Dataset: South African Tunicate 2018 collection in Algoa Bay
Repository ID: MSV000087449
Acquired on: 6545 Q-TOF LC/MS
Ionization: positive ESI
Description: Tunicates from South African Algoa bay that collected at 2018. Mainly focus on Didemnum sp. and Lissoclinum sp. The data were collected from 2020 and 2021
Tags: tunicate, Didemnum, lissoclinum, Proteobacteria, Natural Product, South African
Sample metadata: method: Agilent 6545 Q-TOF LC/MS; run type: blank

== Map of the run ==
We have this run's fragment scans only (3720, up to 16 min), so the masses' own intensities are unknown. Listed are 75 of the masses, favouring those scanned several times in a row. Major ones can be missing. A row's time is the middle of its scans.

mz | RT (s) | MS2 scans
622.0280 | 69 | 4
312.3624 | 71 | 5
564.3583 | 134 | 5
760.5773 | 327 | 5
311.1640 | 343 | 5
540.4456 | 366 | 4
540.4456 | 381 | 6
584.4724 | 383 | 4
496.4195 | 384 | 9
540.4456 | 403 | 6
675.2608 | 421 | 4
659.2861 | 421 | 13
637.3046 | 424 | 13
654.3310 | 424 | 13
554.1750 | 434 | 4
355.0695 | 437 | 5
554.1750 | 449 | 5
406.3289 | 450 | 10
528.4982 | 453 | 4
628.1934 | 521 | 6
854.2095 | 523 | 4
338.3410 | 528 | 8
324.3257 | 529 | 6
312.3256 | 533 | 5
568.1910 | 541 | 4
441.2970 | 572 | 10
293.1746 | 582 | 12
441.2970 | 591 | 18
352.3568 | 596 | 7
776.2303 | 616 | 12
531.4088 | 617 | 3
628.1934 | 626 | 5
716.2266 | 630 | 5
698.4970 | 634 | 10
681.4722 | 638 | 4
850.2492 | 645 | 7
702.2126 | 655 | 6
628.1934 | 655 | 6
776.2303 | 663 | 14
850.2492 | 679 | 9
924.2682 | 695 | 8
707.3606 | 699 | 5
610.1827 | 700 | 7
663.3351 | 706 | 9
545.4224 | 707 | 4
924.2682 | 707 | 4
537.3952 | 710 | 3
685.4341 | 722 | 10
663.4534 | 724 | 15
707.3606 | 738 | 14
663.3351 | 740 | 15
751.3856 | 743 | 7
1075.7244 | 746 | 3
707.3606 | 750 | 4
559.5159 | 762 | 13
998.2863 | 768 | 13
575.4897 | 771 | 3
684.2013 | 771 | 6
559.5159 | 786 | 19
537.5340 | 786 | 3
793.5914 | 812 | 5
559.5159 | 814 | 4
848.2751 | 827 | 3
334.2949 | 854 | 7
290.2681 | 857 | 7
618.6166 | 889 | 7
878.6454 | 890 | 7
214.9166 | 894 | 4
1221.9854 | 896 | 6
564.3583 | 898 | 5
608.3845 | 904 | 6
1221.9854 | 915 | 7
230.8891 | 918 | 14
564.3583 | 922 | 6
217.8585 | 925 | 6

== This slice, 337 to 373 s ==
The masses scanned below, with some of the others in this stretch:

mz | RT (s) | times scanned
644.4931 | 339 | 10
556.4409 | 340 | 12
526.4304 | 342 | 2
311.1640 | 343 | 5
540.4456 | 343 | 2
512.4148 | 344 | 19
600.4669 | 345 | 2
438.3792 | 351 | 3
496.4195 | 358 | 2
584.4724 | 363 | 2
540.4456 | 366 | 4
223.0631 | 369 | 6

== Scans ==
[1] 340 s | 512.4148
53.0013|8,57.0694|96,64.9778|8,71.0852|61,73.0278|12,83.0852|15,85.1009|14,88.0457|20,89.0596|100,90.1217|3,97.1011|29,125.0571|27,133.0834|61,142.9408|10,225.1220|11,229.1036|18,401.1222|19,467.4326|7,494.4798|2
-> Tentatively Dodecylheptaglycol, CCCCCCCCCCCCOCCOCCOCCOCCOCCOCCOCCO or a related isomer (C26H54O8, [M+NH4]+). Likely class: Organooxygen compounds.

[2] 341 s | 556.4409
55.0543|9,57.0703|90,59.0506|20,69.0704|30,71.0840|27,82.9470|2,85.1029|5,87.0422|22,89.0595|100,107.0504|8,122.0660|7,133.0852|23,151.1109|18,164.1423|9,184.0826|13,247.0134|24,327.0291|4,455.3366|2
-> Fragment formulas: 89.0595 C4H9O2+, 69.0704 C5H9+, 57.0703 C4H9+. Likely Octaethylene glycol monododecyl ether, CCCCCCCCCCCCOCCOCCOCCOCCOCCOCCOCCOCCO or a close isomer (C28H58O9, [M+NH4]+).

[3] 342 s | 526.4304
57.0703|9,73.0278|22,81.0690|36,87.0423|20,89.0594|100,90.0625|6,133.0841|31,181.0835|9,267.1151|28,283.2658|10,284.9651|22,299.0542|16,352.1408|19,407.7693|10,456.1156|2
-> Tentatively CCCCCCCCCCCCCOCCOCCOCCOCCOCCOCCOCCO or a related isomer (C27H56O8, [M+NH4]+). Likely class: Organooxygen compounds. A better scan would help confirm this.

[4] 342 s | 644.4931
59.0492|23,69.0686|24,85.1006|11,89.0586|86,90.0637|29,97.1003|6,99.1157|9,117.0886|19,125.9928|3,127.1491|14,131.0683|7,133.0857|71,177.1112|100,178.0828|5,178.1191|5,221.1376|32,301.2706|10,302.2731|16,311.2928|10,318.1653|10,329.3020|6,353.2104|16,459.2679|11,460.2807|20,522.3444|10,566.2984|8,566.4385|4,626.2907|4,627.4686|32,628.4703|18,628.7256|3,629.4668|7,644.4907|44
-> Losses from the precursor: NH3 to 627.4686. Likely CCCCCCCCCCCCOCCOCCOCCOCCOCCOCCOCCOCCOCCOCCO or a close isomer (C32H66O11, [M+NH4]+). Likely class: Organooxygen compounds.

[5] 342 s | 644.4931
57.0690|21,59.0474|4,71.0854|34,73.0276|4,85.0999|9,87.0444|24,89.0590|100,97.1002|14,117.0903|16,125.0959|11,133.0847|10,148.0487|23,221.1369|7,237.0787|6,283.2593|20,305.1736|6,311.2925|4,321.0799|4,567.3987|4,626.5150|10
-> Likely CCCCCCCCCCCCOCCOCCOCCOCCOCCOCCOCCOCCOCCOCCO or a close isomer (C32H66O11, [M+NH4]+).

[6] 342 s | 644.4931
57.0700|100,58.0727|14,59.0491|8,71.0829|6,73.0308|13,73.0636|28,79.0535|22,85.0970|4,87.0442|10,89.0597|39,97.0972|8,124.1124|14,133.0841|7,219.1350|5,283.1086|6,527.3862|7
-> Tentatively CCCCCCCCCCCCOCCOCCOCCOCCOCCOCCOCCOCCOCCOCCO or a related isomer (C32H66O11, [M+NH4]+).

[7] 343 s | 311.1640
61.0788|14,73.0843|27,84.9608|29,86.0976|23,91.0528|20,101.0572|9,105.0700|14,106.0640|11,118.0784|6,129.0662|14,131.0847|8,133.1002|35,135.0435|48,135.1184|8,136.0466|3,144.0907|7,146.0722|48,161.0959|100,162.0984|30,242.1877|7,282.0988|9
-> Low-mass fragments fit 133.1002 C10H13+, 131.0847 C10H11+, 105.0700 C8H9+. Formula: undetermined. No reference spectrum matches.

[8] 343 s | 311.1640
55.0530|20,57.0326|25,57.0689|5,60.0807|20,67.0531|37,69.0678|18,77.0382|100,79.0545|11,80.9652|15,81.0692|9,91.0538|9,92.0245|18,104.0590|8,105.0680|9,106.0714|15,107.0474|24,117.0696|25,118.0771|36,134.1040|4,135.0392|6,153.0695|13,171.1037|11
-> Ion C20H23O3+, likely [M+H]+ of C20H22O3; structure open.
Ranked candidates for C20H22O3 [M+H]+:
Avobenzone, COc1ccc(C(=O)CC(=O)c2ccc(C(C)(C)C)cc2)cc1, p=0.44
[(1R,2S)-2-phenylcyclohexyl] (2R)-2-hydroxy-2-phenylacetate, O=C(OC1CCCCC1c1ccccc1)C(O)c1ccccc1, p=0.04
other, p=0.52

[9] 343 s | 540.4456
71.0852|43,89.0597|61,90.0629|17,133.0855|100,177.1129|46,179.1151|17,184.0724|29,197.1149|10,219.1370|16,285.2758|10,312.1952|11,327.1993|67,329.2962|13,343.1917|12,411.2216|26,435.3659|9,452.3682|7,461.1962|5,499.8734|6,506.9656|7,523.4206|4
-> Ion C28H62NO8+, likely [M+NH4]+ of C28H58O8; structure open.
Ranked candidates for C28H58O8 [M+NH4]+:
CCCCCCCCCCCCCCOCCOCCOCCOCCOCCOCCOCCO, p=0.36
CCCCCCCCCCCCC(C)OCCOCCOCCOCCOCCOCCOCCO (in silico), p=0.05
other, p=0.59

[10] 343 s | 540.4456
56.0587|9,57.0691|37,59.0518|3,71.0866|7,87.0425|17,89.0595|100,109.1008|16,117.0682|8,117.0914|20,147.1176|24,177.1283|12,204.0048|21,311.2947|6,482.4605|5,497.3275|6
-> Tentatively CCCCCCCCCCCCCCOCCOCCOCCOCCOCCOCCOCCO or a related isomer (C28H58O8, [M+NH4]+). Likely class: Organooxygen compounds. A better scan would help confirm this.
Ranked candidates for C28H58O8 [M+NH4]+:
CCCCCCCCCCCCCCOCCOCCOCCOCCOCCOCCOCCO, p=0.30
other, p=0.70

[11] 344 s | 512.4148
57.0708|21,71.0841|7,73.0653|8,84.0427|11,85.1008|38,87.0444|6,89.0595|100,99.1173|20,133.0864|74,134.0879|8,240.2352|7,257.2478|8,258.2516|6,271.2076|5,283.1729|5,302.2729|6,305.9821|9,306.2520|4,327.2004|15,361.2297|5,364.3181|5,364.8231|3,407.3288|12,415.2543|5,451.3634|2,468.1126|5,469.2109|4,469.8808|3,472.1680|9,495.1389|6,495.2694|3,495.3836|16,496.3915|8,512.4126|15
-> Assigned product ions: 133.0864 C6H13O3+, 89.0595 C4H9O2+, 85.1008 C6H13+, 57.0708 C4H9+. Tentatively Dodecylheptaglycol, CCCCCCCCCCCCOCCOCCOCCOCCOCCOCCOCCO or a related isomer (C26H54O8, [M+NH4]+). Likely class: Organooxygen compounds.

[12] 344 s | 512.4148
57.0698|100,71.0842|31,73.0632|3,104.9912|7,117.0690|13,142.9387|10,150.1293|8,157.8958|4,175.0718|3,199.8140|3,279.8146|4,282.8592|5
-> Ion C26H58NO8+, likely [M+NH4]+ of C26H54O8; structure open. A better scan would help confirm this.
Ranked candidates for C26H54O8 [M+NH4]+:
Dodecylheptaglycol, CCCCCCCCCCCCOCCOCCOCCOCCOCCOCCOCCO, p=0.31
CCCCCCCOCCOCCOCCOCCOCCOCCOCCOCCCCC, p=0.08
CCCCCCOCCOCCOCCOCCOCCOCCOCCOCCCCCC, p=0.04
other, p=0.57

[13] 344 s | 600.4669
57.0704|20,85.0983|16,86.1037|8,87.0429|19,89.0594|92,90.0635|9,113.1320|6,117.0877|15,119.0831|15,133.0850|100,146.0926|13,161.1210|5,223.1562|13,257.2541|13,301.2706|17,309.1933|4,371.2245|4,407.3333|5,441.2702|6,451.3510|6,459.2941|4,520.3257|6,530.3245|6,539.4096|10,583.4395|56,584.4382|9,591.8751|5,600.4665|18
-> Losses from the precursor: NH3 to 583.4395. Assigned ions: 584.4382 C29H62NO10+, 583.4395 C30H63O10+, 133.0850 C6H13O3+, 113.1320 C8H17+, 89.0594 C4H9O2+, 57.0704 C4H9+. Tentatively Polidocanol, CCCCCCCCCCCCOCCOCCOCCOCCOCCOCCOCCOCCOCCO or a related isomer (C30H62O10, [M+NH4]+). Likely class: Organooxygen compounds.

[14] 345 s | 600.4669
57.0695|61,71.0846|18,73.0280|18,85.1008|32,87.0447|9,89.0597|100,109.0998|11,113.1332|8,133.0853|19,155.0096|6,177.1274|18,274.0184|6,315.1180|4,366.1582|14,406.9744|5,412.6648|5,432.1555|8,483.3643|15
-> Fragments: 89.0597 C4H9O2+, 85.1008 C6H13+, 57.0695 C4H9+. Likely Polidocanol, CCCCCCCCCCCCOCCOCCOCCOCCOCCOCCOCCOCCOCCO or a close isomer (C30H62O10, [M+NH4]+). Likely class: Organooxygen compounds.

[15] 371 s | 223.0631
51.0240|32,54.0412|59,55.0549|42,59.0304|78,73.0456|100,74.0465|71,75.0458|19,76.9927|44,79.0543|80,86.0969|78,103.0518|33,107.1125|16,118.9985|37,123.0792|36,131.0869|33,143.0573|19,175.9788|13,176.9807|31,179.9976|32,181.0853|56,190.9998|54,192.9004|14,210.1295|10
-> Low-mass fragments fit 79.0543 C6H7+, 55.0549 C4H7+. Formula: undetermined. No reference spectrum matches.

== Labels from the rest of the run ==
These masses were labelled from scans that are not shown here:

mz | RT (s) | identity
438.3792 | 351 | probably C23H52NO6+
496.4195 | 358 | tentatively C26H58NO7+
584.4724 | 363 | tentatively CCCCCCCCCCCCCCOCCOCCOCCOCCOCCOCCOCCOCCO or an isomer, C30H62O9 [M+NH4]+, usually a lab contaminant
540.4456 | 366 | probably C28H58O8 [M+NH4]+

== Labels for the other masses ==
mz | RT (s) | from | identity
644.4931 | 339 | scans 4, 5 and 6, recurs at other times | likely CCCCCCCCCCCCOCCOCCOCCOCCOCCOCCOCCOCCOCCOCCO or an isomer, C32H66O11 [M+NH4]+, usually a lab contaminant (perhaps background, or a peak's tail)
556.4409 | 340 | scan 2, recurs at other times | likely Octaethylene glycol monododecyl ether or an isomer, C28H58O9 [M+NH4]+, usually a lab contaminant (perhaps background, or a peak's tail)
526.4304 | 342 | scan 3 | tentatively CCCCCCCCCCCCCOCCOCCOCCOCCOCCOCCOCCO or an isomer, C27H56O8 [M+NH4]+, usually a lab contaminant
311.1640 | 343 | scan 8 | probably C20H22O3 [M+H]+
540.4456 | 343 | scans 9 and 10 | tentatively CCCCCCCCCCCCCCOCCOCCOCCOCCOCCOCCOCCO or an isomer, C28H58O8 [M+NH4]+, usually a lab contaminant
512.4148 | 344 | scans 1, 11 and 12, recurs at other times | tentatively Dodecylheptaglycol or an isomer, C26H54O8 [M+NH4]+, usually a lab contaminant (perhaps background, or a peak's tail)
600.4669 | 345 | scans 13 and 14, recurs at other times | likely Polidocanol or an isomer, C30H62O10 [M+NH4]+, usually a lab contaminant (perhaps background, or a peak's tail)
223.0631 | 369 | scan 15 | unlabelled